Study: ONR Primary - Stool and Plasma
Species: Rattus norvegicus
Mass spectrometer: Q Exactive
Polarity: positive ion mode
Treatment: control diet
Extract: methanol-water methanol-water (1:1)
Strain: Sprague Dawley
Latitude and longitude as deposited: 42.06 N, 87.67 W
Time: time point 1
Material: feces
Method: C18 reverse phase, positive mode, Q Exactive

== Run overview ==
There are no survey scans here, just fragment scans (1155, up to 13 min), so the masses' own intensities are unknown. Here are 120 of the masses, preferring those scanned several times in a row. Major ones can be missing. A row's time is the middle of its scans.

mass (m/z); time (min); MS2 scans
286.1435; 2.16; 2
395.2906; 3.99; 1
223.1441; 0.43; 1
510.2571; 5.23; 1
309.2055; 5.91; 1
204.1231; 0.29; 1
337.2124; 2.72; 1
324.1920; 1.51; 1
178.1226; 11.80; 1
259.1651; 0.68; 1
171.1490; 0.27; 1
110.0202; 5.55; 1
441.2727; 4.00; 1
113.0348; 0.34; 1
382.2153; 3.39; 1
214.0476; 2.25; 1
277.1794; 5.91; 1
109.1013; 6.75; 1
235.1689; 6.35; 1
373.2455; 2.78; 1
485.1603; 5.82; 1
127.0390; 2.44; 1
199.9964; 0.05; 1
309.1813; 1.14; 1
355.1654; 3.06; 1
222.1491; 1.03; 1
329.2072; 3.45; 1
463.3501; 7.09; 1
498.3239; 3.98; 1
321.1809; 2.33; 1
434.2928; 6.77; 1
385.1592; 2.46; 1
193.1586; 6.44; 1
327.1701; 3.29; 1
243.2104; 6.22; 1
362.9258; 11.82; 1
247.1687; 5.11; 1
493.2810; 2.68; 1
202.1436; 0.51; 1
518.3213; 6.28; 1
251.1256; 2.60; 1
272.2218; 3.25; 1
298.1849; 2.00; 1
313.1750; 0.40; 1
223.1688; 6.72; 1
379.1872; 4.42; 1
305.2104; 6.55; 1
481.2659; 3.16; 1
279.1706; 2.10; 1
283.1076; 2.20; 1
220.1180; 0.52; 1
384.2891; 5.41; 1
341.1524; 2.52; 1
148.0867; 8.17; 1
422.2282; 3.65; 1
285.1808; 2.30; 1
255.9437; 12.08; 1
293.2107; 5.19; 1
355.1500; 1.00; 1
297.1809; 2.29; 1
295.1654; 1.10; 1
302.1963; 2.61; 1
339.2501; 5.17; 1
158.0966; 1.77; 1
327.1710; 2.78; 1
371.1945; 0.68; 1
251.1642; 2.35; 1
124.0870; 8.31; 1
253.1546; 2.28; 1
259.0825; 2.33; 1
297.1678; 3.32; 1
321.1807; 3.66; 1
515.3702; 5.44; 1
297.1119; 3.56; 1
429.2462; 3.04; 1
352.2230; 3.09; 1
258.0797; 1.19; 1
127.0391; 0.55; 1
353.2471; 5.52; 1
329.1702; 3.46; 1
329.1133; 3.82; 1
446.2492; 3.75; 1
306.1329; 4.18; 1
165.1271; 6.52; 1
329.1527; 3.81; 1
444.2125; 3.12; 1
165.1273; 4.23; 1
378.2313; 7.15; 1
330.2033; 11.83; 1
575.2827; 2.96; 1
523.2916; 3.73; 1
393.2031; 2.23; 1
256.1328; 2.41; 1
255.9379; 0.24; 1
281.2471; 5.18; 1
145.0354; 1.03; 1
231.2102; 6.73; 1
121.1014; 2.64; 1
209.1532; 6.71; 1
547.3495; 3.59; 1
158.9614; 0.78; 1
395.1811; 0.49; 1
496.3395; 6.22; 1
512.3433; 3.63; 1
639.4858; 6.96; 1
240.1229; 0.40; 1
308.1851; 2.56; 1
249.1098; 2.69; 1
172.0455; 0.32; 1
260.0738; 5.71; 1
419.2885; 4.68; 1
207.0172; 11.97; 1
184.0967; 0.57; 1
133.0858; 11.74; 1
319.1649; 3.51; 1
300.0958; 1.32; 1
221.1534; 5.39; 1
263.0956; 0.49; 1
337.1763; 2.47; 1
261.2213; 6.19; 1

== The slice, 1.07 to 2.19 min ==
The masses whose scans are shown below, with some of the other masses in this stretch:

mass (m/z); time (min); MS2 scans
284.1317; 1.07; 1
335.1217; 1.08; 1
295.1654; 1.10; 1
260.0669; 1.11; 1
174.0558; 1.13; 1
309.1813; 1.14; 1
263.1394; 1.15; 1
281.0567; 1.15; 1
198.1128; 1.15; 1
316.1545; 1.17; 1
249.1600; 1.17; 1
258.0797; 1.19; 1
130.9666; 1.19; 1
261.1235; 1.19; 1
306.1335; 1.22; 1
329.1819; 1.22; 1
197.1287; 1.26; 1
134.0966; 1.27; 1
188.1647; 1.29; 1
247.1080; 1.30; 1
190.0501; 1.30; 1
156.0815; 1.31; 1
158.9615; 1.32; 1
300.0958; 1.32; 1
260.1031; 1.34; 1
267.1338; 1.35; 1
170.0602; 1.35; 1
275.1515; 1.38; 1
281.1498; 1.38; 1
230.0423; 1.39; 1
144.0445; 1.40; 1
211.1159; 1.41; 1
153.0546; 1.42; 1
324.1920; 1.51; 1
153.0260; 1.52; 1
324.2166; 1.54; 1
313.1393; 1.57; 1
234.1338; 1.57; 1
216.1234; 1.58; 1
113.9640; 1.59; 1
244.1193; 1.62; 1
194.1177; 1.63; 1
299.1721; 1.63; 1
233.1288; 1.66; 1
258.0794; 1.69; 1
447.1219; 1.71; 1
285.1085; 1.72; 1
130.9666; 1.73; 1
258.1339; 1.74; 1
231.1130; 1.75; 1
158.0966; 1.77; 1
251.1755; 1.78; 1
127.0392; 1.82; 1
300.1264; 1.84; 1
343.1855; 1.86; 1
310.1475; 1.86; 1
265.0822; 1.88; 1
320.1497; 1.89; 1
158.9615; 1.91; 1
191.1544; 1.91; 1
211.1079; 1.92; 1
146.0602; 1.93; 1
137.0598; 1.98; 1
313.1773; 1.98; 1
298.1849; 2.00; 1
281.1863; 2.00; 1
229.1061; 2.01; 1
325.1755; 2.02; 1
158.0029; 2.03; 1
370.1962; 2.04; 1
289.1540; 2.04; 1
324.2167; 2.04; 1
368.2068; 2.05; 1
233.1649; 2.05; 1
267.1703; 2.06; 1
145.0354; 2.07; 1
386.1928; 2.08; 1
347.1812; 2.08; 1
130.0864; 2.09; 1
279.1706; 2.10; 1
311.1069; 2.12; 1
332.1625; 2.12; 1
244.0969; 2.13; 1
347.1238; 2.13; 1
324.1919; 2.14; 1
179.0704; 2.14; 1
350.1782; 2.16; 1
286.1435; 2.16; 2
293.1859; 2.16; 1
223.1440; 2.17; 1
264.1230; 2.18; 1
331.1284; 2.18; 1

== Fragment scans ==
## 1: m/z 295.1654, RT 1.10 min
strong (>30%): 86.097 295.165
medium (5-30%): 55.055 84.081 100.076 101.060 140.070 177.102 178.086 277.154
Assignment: C15H23N2O4+; most likely C15H22N2O4 as [M+H]+. No structure assigned. Estimated probability 0.90. Class: Carboxylic acids and derivatives.
Fragment ions:
295.165 C15H23N2O4+ precursor
277.154 C15H21N2O3+ loss of H2O
178.086 C10H12NO2+ loss of C5H11NO2
177.102 C10H13N2O+ loss of C5H10O3
140.070 C7H10NO2+ loss of C8H13NO2
101.060 C5H9O2+ loss of C10H14N2O2
100.076 C5H10NO+ loss of C10H13NO3
86.097 C5H12N+
84.081 C5H10N+
55.055 C4H7+
Candidates for C15H22N2O4 [M+H]+, with the chance of each:
2-(6-aminohexanoylamino)-3-(4-hydroxyphenyl)propanoic acid, NCCCCCC(=O)NC(Cc1ccc(O)cc1)C(=O)O 0.06
H-Leu-Tyr-OH, CC(C)CC(N)C(=O)NC(Cc1ccc(O)cc1)C(=O)O 0.04
something else 0.90

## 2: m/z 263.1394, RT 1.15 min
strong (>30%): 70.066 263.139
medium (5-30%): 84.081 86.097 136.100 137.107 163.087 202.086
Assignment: C14H19N2O3+; most likely C14H18N2O3 as [M+H]+. No structure assigned. Estimated probability 0.93.
Fragment ions:
263.139 C14H19N2O3+ precursor
202.086 C12H12NO2+ loss of C2H7NO
163.087 C9H11N2O+ loss of C5H8O2
137.107 C8H13N2+ loss of C6H6O3
136.100 C8H12N2+•
86.097 C5H12N+ loss of C9H7NO3
84.081 C5H10N+ loss of C9H9NO3
70.066 C4H8N+ loss of C10H11NO3
Candidates for C14H18N2O3 [M+H]+, with the chance of each:
Prolylyphenylalanine, O=C(O)C(Cc1ccccc1)NC(=O)C1CCCN1 0.38
something else 0.62

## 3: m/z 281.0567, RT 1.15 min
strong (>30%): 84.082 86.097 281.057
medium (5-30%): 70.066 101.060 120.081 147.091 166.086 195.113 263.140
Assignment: Ion formula C10H14N2NaO4S+; adduct and structure open. Another ion of the same compound would help confirm this. Estimated probability 0.93.
Fragment ions:
281.057 C10H14N2NaO4S+ precursor
166.086 C9H12NO2+ loss of CH2NNaO2S
147.091 C9H11N2+ loss of CH3NaO4S
120.081 C8H10N+ loss of C2H4NNaO4S
101.060 C5H9O2+ loss of C5H5N2NaO2S
86.097 C5H12N+ loss of C5H2NNaO4S
84.082 C5H10N+ loss of C5H4NNaO4S
70.066 C4H8N+

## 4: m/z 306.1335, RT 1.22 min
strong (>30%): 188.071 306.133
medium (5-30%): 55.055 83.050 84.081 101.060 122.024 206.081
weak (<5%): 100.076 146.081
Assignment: Tentative composition C16H20NO5+. Estimated probability 0.70.
Fragment ions:
306.133 C16H20NO5+ precursor
206.081 C11H12NO3+ loss of C5H8O2
188.071 C11H10NO2+ loss of C5H10O3
146.081 C6H12NO3+ loss of C10H8O2
122.024 C6H4NO2+ loss of C10H16O3
101.060 C5H9O2+
100.076 C5H10NO+
84.081 C5H10N+
83.050 C5H7O+
55.055 C4H7+

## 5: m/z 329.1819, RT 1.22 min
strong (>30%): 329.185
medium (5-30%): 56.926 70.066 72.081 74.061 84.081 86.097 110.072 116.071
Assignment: Formula candidates: C14H25N4O5+ 0.62. If right, neutral C14H24N4O5, [M+H]+. Under C14H25N4O5+: assigned product ions: 116.071 C5H10NO2+, 110.072 C5H8N3+, 86.097 C5H12N+, 84.081 C5H10N+, 74.061 C3H8NO+, 72.081 C4H10N+, 70.066 C4H8N+. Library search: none.

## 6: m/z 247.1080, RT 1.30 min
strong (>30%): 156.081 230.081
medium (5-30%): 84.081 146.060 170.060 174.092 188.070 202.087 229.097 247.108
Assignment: C13H15N2O3+; most likely C13H14N2O3 as [M+H]+. No structure assigned. Estimated probability 0.95.
Fragment ions:
247.108 C13H15N2O3+ precursor
230.081 C13H12NO3+ loss of NH3
229.097 C13H13N2O2+ loss of H2O
202.087 C12H12NO2+ loss of CH3NO
188.070 C11H10NO2+ loss of C2H5NO
174.092 C11H12NO+ loss of C2H3NO2
170.060 C11H8NO+ loss of C2H7NO2
156.081 C11H10N+ loss of C2H5NO3
146.060 C9H8NO+ loss of C4H7NO2
84.081 C5H10N+ loss of C8H5NO3
Candidates for C13H14N2O3 [M+H]+, with the chance of each:
O=C(O)C1Cc2c([nH]c3ccccc23)C(CO)N1 0.43
2-amino-5-(1H-indol-3-yl)-4-oxopentanoic acid, NC(CC(=O)Cc1c[nH]c2ccccc12)C(=O)O 0.04
something else 0.53

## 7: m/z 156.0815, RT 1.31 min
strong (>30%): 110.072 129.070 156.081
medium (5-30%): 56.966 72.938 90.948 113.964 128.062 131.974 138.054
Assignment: Tentative composition C11H10N+.

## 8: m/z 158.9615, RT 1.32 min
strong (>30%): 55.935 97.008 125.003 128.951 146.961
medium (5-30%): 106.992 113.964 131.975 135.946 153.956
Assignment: Reads as salt cluster ion. Estimated probability 0.80.

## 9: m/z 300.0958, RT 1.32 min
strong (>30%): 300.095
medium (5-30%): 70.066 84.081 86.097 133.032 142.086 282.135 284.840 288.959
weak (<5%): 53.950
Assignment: Fragments with one fitting formula: 86.097 C5H12N+, 84.081 C5H10N+. No confident formula. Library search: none.

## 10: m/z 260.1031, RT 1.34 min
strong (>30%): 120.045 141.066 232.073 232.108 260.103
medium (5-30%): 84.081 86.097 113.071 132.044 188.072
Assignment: Neutral losses: CO to 232.108, C2H4 to 232.073. Formula candidates: C13H14N3O3+ 0.57. If right, neutral C13H13N3O3, [M+H]+. Under C13H14N3O3+: assigned product ions: 232.108 C12H14N3O2+, 232.073 C11H10N3O3+, 188.072 C11H10NO2+, 141.066 C6H9N2O2+, 132.044 C8H6NO+, 120.045 C7H6NO+, 113.071 C5H9N2O+, 84.081 C5H10N+. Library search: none.

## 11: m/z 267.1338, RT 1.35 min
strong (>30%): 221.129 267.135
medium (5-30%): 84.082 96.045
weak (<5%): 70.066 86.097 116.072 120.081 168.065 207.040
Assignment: C13H19N2O4+; most likely C13H18N2O4 as [M+H]+. No structure assigned. Estimated probability 0.73.
Fragment ions:
267.135 C13H19N2O4+ precursor
221.129 C12H17N2O2+ loss of CH2O2
168.065 C8H10NO3+ loss of C5H9NO
120.081 C8H10N+ loss of C5H9NO4
116.072 C5H10NO2+ loss of C8H9NO2
96.045 C5H6NO+ loss of C8H13NO3
86.097 C5H12N+ loss of C8H7NO4
84.082 C5H10N+ loss of C8H9NO4
70.066 C4H8N+ loss of C9H11NO4
Candidates for C13H18N2O4 [M+H]+, with the chance of each:
4-methyl-2-[(2-pyridin-3-yloxyacetyl)amino]pentanoic acid, CC(C)CC(NC(=O)COc1cccnc1)C(=O)O 0.23
something else 0.77

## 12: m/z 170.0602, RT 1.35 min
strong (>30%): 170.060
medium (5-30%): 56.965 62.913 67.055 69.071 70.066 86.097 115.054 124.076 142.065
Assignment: Tentative composition C11H8NO+.

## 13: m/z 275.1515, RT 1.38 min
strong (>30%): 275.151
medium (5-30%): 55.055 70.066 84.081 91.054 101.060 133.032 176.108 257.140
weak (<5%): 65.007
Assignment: Fragments with one fitting formula: 101.060 C5H9O2+, 91.054 C7H7+, 84.081 C5H10N+, 55.055 C4H7+. No confident formula. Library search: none.

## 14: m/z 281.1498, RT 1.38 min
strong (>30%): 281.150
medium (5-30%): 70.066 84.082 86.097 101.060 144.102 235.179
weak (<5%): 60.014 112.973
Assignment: Tentative composition C14H21N2O4+. A better scan would help confirm this. Estimated probability 0.84.
Fragment ions:
281.150 C14H21N2O4+ precursor
144.102 C7H14NO2+ loss of C7H7NO2
101.060 C5H9O2+ loss of C9H12N2O2
86.097 C5H12N+ loss of C9H9NO4
84.082 C5H10N+ loss of C9H11NO4
70.066 C4H8N+

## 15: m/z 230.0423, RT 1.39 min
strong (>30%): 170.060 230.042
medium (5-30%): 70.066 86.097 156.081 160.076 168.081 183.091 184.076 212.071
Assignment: Fragments with one fitting formula: 70.066 C4H8N+. No confident formula. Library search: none.

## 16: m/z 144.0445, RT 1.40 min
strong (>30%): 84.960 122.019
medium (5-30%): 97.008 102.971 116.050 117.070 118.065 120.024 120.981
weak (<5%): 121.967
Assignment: Tentative composition C9H6NO+. A better scan would help confirm this. Some main peaks are unassigned, so the spectrum may be mixed.

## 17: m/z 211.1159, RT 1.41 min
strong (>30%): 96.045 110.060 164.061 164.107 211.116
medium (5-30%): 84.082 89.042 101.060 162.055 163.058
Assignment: Tentative composition C11H16NO3+. What was isolated is the M+1 isotope of that ion. Estimated probability 0.74.

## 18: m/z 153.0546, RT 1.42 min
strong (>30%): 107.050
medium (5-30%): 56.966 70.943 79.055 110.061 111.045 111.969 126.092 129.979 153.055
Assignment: Tentative composition C8H9O3+. The call may need more than this one scan. Estimated probability 0.66.
Fragment ions:
153.055 C8H9O3+ precursor
111.045 C6H7O2+ loss of C2H2O
107.050 C7H7O+ loss of CH2O2
79.055 C6H7+ loss of C2H2O3
Candidates for C8H8O3 [M+H]+, with the chance of each:
4-hydroxyphenylacetic acid, O=C(O)Cc1ccc(O)cc1 0.18
Phenoxyacetic acid, O=C(O)COc1ccccc1 0.06
something else 0.76

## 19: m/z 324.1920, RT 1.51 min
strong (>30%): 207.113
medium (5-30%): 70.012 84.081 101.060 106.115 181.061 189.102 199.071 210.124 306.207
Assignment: Fragments with one fitting formula: 101.060 C5H9O2+, 84.081 C5H10N+. Formula candidates: C16H26N3O4+ 0.30. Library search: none.

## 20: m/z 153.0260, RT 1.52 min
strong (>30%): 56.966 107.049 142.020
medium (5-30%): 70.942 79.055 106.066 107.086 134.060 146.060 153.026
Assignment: Fragments with one fitting formula: 107.049 C7H7O+, 79.055 C6H7+. No confident formula. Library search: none.

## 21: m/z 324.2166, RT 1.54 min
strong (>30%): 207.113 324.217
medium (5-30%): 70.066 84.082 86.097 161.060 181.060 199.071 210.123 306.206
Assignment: Tentative composition C18H30NO4+. The call may need more than this one scan.

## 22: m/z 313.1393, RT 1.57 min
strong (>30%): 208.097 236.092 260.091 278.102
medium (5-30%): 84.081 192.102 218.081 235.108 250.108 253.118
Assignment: C14H21N2O6+; most likely C14H20N2O6 as [M+H]+. No structure assigned. Estimated probability 0.84.
Fragment ions:
278.102 C14H16NO5+ loss of H2O + NH3
260.091 C14H14NO4+ loss of 2 H2O + NH3
253.118 C12H17N2O4+ loss of C2H4O2
250.108 C13H16NO4+ loss of CH5NO2
236.092 C12H14NO4+ loss of C2H7NO2
235.108 C12H15N2O3+ loss of C2H6O3
218.081 C12H12NO3+
208.097 C11H14NO3+ loss of C3H7NO3
192.102 C11H14NO2+ loss of C3H7NO4
84.081 C5H10N+

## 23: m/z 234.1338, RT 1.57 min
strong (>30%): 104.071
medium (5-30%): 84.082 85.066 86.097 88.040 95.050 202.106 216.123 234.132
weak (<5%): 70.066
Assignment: Tentatively Methyl pantothenate, COC(=O)CCNC(=O)C(O)C(C)(C)CO (C10H19NO5, [M+H]+). Estimated probability 0.64.
Fragment ions:
234.132 C10H20NO5+ precursor
216.123 C10H18NO4+ loss of H2O
104.071 C4H10NO2+ loss of C6H10O3
95.050 C6H7O+
88.040 C3H6NO2+ loss of C7H14O3
86.097 C5H12N+ loss of C5H8O5
85.066 C5H9O+ loss of C5H11NO4
84.082 C5H10N+ loss of C5H10O5
70.066 C4H8N+ loss of C6H12O5
Candidates for C10H19NO5 [M+H]+, with the chance of each:
Methyl pantothenate, COC(=O)CCNC(=O)C(O)C(C)(C)CO 0.64
something else 0.36

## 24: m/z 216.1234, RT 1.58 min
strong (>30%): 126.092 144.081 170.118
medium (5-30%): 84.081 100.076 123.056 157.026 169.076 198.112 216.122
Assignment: C10H18NO4+; most likely C10H17NO4 as [M+H]+. No structure assigned. Estimated probability 0.85.
Fragment ions:
216.122 C10H18NO4+ precursor
198.112 C10H16NO3+ loss of H2O
170.118 C9H16NO2+ loss of CH2O2
144.081 C10H10N+
126.092 C7H12NO+ loss of C3H6O3
100.076 C5H10NO+ loss of C5H8O3
84.081 C5H10N+ loss of C5H8O4
Candidates for C10H17NO4 [M+H]+, with the chance of each:
CC(C)C(C(=O)O)N1CCCC1C(=O)O 0.40
3-methyl-2-(4-oxopentanoylamino)butanoic acid, CC(=O)CCC(=O)NC(C(=O)O)C(C)C 0.06
CCCC(=O)NC(CCC(C)=O)C(=O)O (in silico) 0.03
something else 0.51

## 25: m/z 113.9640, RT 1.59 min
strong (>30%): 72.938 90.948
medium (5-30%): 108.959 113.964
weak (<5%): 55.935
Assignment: Likely iron adduct ion: FeC2H4NO+. Estimated probability 0.97.

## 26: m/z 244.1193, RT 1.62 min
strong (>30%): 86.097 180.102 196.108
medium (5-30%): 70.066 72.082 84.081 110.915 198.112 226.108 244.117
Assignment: C11H18NO5+; most likely C11H17NO5 as [M+H]+. No structure assigned. Estimated probability 0.77.
Fragment ions:
244.117 C11H18NO5+ precursor
226.108 C11H16NO4+ loss of H2O
180.102 C10H14NO2+ loss of CH2O2 + H2O
86.097 C5H12N+ loss of C6H6O5
84.081 C5H10N+ loss of C6H8O5
72.082 C4H10N+ loss of C7H8O5
70.066 C4H8N+ loss of C7H10O5

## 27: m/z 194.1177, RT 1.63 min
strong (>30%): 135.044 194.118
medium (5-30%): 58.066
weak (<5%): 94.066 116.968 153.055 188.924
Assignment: Ion formula C11H16NO2+; adduct and structure open. Estimated probability 0.99.
Fragment ions:
194.118 C11H16NO2+ precursor
135.044 C8H7O2+ loss of C3H9N
94.066 C6H8N+ loss of C5H8O2
58.066 C3H8N+ loss of C8H8O2
Candidates, with the chance of each:
(3-carboxyphenyl)methyl-trimethylazanium, C[N+](C)(C)Cc1cccc(C(=O)O)c1 as [M]+ 0.19
(4-carboxyphenyl)methyl-trimethylazanium, C[N+](C)(C)Cc1ccc(C(=O)O)cc1 as [M]+ 0.19
1,3-Benzodioxolylbutanamine, CCC(N)Cc1ccc2c(c1)OCO2 as [M+H]+ 0.05
something else 0.57

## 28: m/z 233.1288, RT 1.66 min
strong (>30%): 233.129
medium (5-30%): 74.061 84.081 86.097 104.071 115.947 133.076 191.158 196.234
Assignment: Formula candidates: C13H17N2O2+ 0.51. If right, neutral C13H16N2O2, [M+H]+. Under C13H17N2O2+: fragment formulas: 133.076 C8H9N2+, 104.071 C4H10NO2+, 86.097 C5H12N+, 84.081 C5H10N+, 74.061 C3H8NO+. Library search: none.

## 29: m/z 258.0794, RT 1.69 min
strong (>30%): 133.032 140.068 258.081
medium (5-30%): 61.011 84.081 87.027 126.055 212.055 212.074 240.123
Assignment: Fragments with one fitting formula: 126.055 C6H8NO2+, 84.081 C5H10N+. No confident formula. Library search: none.

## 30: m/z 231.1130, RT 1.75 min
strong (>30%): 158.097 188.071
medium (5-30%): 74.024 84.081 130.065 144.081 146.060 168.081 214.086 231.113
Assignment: Level 2: Tetrahydroharman-3-carboxylic acid | C13H14N2O2 | [M+H]+ | CC1NC(C(=O)O)Cc2c1[nH]c1ccccc21.
Fragment ions:
231.113 C13H15N2O2+ precursor
214.086 C13H12NO2+ loss of NH3
188.071 C11H10NO2+ loss of C2H5N
168.081 C12H10N+ loss of CH5NO2
158.097 C11H12N+ loss of C2H3NO2
146.060 C9H8NO+ loss of C4H7NO
144.081 C10H10N+ loss of C3H5NO2
130.065 C9H8N+ indolylmethyl (quinolinium)
74.024 C2H4NO2+ loss of C11H11N

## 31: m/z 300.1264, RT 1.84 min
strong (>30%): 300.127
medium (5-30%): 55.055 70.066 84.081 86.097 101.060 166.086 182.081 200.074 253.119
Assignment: Fragments with one fitting formula: 101.060 C5H9O2+, 86.097 C5H12N+, 84.081 C5H10N+. Formula candidates: C14H22NO4S+ 0.42. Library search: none.

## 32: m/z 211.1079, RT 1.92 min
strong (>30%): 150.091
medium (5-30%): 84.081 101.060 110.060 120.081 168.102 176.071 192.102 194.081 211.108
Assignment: Ion formula C10H15N2O3+; adduct and structure open. Estimated probability 1.00.
Fragment ions:
211.108 C10H15N2O3+ precursor
194.081 C10H12NO3+ loss of NH3
176.071 C10H10NO2+ loss of H2O + NH3
168.102 C9H14NO2+ loss of HNCO
150.091 C9H12NO+ loss of CH3NO2
120.081 C8H10N+ loss of C2H5NO3
110.060 C6H8NO+ loss of C4H7NO2
101.060 C5H9O2+ loss of C5H6N2O
84.081 C5H10N+ loss of C5H5NO3

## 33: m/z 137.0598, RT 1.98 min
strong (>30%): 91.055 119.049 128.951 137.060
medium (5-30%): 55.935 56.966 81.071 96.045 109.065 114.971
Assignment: C8H9O2+; most likely C8H8O2 as [M+H]+. No structure assigned. Estimated probability 0.96.
Fragment ions:
137.060 C8H9O2+ precursor
119.049 C8H7O+ loss of H2O
109.065 C7H9O+ loss of CO
91.055 C7H7+ loss of CH2O2
81.071 C6H9+ loss of C2O2
Candidates for C8H8O2 [M+H]+, with the chance of each:
Phenylacetic acid, O=C(O)Cc1ccccc1 0.34
2'-Hydroxyacetophenone, CC(=O)c1ccccc1O 0.05
3,4-Dihydroxystyrene, C=Cc1ccc(O)c(O)c1 0.04
something else 0.57

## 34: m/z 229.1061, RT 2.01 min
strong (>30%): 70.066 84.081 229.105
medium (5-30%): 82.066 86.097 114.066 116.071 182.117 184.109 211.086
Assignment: Fragments with one fitting formula: 114.066 C4H8N3O+, 86.097 C5H12N+, 84.081 C5H10N+, 70.066 C4H8N+. No confident formula. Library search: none.

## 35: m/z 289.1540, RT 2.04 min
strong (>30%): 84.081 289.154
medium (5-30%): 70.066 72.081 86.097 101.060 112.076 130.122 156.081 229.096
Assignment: Ion formula C16H21N2O3+; adduct and structure open. Estimated probability 0.99.
Fragment ions:
289.154 C16H21N2O3+ precursor
156.081 C11H10N+ loss of C5H11NO3
130.122 C7H16NO+ loss of C9H5NO2
112.076 C6H10NO+ loss of C10H11NO2
101.060 C5H9O2+ loss of C11H12N2O
86.097 C5H12N+
84.081 C5H10N+
72.081 C4H10N+
70.066 C4H8N+

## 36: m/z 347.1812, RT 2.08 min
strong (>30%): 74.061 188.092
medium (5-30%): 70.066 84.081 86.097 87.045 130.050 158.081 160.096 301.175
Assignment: Formula C15H26N2O7 ([M+H]+), rings plus double bonds: 4. No structure assigned.
Fragment ions:
301.175 C14H25N2O5+ loss of CH2O2
188.092 C8H14NO4+ loss of C7H13NO3
160.096 C7H14NO3+ loss of C8H13NO4
158.081 C7H12NO3+ loss of C8H15NO4
130.050 C5H8NO3+
87.045 C4H7O2+
86.097 C5H12N+
84.081 C5H10N+
74.061 C3H8NO+
70.066 C4H8N+

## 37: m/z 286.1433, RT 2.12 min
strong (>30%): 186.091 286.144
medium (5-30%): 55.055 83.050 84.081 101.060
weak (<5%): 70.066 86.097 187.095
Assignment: Ion formula C17H20NO3+; adduct and structure open. Estimated probability 1.00.
Fragment ions:
286.144 C17H20NO3+ precursor
186.091 C12H12NO+ loss of C5H8O2
101.060 C5H9O2+ loss of C12H11NO
86.097 C5H12N+
84.081 C5H10N+
83.050 C5H7O+
70.066 C4H8N+
55.055 C4H7+

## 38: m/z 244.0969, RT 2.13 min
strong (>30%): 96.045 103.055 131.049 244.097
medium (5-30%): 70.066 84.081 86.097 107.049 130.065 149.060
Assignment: Ion formula C14H14NO3+; adduct and structure open. Estimated probability 0.94.
Fragment ions:
244.097 C14H14NO3+ precursor
149.060 C9H9O2+ loss of C5H5NO
131.049 C9H7O+ loss of C5H7NO2
130.065 C9H8N+ loss of C5H6O3
107.049 C7H7O+ loss of C7H7NO2
103.055 C8H7+ loss of C6H7NO3
96.045 C5H6NO+ loss of C9H8O2
70.066 C4H8N+ loss of C10H6O3

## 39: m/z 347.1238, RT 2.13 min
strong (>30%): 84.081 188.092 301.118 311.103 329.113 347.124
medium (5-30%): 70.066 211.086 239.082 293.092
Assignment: Level 4: C17H18N2O6 | [M+H]+.
Fragment ions:
347.124 C17H19N2O6+ precursor
329.113 C17H17N2O5+ loss of H2O
311.103 C17H15N2O4+ loss of 2 H2O
301.118 C16H17N2O4+ loss of CH2O2
293.092 C17H13N2O3+ loss of 3 H2O
239.082 C14H11N2O2+ loss of C3H8O4
211.086 C13H11N2O+ loss of C4H8O5
188.092 C8H14NO4+ loss of C9H5NO2
84.081 C5H10N+
70.066 C4H8N+

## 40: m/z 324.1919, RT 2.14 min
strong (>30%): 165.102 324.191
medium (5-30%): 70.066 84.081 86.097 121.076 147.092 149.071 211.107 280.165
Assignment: Formula only (level 4): C16H25N3O4, [M+H]+.
Fragment ions:
324.191 C16H26N3O4+ precursor
280.165 C14H22N3O3+ loss of C2H4O
211.107 C10H15N2O3+ loss of C6H11NO
165.102 C9H13N2O+ loss of C7H13NO3
149.071 C8H9N2O+ loss of C8H17NO3
147.092 C9H11N2+ loss of C7H15NO4
121.076 C7H9N2+
86.097 C5H12N+
84.081 C5H10N+
70.066 C4H8N+

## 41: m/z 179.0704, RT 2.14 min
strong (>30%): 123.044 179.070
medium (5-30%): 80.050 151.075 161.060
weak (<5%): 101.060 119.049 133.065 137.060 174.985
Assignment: C10H11O3+; most likely C10H10O3 as [M+H]+. No structure assigned. Estimated probability 0.91.
Fragment ions:
179.070 C10H11O3+ precursor
161.060 C10H9O2+ loss of H2O
151.075 C9H11O2+ loss of CO
137.060 C8H9O2+ loss of C2H2O
133.065 C9H9O+ loss of CH2O2
123.044 C7H7O2+ loss of C3H4O
119.049 C8H7O+ loss of C2H4O2
Candidates for C10H10O3 [M+H]+, with the chance of each:
5,6-dihydroxy-2-methyl-2,3-dihydroinden-1-one, CC1Cc2cc(O)c(O)cc2C1=O 0.17
3-(3,4-dihydroxyphenyl)-2-methylprop-2-enal, CC(C=O)=Cc1ccc(O)c(O)c1 0.04
6,7-dihydroxy-3,4-dihydro-2H-naphthalen-1-one, O=C1CCCc2cc(O)c(O)cc21 0.03
something else 0.76

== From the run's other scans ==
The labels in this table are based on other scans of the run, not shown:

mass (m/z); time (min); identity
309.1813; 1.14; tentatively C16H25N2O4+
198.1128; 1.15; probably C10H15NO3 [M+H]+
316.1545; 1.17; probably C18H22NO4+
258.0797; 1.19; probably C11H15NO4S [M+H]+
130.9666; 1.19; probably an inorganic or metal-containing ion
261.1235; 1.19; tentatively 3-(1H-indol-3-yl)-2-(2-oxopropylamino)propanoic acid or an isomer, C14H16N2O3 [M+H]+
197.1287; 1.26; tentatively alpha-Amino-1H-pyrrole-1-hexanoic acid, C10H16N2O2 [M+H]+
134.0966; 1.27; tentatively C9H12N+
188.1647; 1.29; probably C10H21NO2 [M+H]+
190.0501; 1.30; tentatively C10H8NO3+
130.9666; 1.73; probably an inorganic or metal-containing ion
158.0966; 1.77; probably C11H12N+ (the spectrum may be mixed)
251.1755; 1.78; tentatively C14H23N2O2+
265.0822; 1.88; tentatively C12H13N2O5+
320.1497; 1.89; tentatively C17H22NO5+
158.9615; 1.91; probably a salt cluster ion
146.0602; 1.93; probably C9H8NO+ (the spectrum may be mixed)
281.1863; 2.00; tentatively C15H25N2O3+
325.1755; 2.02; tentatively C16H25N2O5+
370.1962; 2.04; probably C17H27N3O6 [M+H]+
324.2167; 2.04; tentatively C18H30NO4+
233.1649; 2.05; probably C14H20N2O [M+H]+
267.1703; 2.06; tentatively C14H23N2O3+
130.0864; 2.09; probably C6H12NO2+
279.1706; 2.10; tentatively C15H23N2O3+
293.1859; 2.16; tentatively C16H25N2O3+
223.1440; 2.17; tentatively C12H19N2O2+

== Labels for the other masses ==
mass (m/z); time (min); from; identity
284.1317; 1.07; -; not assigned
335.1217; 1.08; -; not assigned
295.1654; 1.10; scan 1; probably C15H22N2O4 [M+H]+
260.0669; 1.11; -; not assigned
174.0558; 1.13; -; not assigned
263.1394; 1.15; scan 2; probably C14H18N2O3 [M+H]+
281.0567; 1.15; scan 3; probably C10H14N2NaO4S+
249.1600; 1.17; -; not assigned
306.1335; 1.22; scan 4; tentatively C16H20NO5+
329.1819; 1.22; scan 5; not assigned
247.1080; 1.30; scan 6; probably C13H14N2O3 [M+H]+
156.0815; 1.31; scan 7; tentatively C11H10N+
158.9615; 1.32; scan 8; probably a salt cluster ion
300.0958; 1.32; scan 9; not assigned
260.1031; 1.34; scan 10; not assigned
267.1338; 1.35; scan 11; probably C13H18N2O4 [M+H]+
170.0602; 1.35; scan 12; tentatively C11H8NO+
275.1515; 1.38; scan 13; not assigned
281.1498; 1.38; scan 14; tentatively C14H21N2O4+
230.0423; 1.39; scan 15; not assigned
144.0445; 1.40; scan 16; tentatively C9H6NO+ (the spectrum may be mixed)
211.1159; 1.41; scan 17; perhaps an isotope peak of C11H16NO3+
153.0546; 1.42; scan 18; tentatively C8H9O3+
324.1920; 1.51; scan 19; not assigned
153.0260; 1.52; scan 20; not assigned
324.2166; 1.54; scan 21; tentatively C18H30NO4+
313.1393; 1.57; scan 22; probably C14H20N2O6 [M+H]+
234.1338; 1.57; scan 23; tentatively Methyl pantothenate, C10H19NO5 [M+H]+
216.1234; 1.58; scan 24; probably C10H17NO4 [M+H]+
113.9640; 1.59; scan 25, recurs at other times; probably an iron adduct ion (perhaps background, or a peak's tail)
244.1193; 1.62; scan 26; probably C11H17NO5 [M+H]+
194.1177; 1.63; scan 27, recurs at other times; C11H16NO2+ (perhaps background, or a peak's tail)
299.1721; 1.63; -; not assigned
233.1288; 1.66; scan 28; not assigned
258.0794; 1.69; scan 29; not assigned
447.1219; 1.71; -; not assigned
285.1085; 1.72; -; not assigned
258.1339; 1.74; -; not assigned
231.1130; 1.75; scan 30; putatively Tetrahydroharman-3-carboxylic acid, C13H14N2O2 [M+H]+
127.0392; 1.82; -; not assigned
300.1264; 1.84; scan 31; not assigned
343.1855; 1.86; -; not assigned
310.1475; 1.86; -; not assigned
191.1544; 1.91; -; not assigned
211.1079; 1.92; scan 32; C10H15N2O3+
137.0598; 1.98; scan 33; probably C8H8O2 [M+H]+
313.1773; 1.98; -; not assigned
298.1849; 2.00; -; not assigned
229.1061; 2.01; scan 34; not assigned
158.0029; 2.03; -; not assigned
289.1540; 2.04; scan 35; C16H21N2O3+
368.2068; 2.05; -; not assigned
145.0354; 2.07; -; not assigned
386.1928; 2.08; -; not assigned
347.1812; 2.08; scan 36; probably C15H26N2O7 [M+H]+
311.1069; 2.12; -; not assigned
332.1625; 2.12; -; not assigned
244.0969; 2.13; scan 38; C14H14NO3+
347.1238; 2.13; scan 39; probably C17H18N2O6 [M+H]+
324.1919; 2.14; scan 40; probably C16H25N3O4 [M+H]+
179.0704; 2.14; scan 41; probably C10H10O3 [M+H]+
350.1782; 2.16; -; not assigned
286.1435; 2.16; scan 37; C17H20NO3+
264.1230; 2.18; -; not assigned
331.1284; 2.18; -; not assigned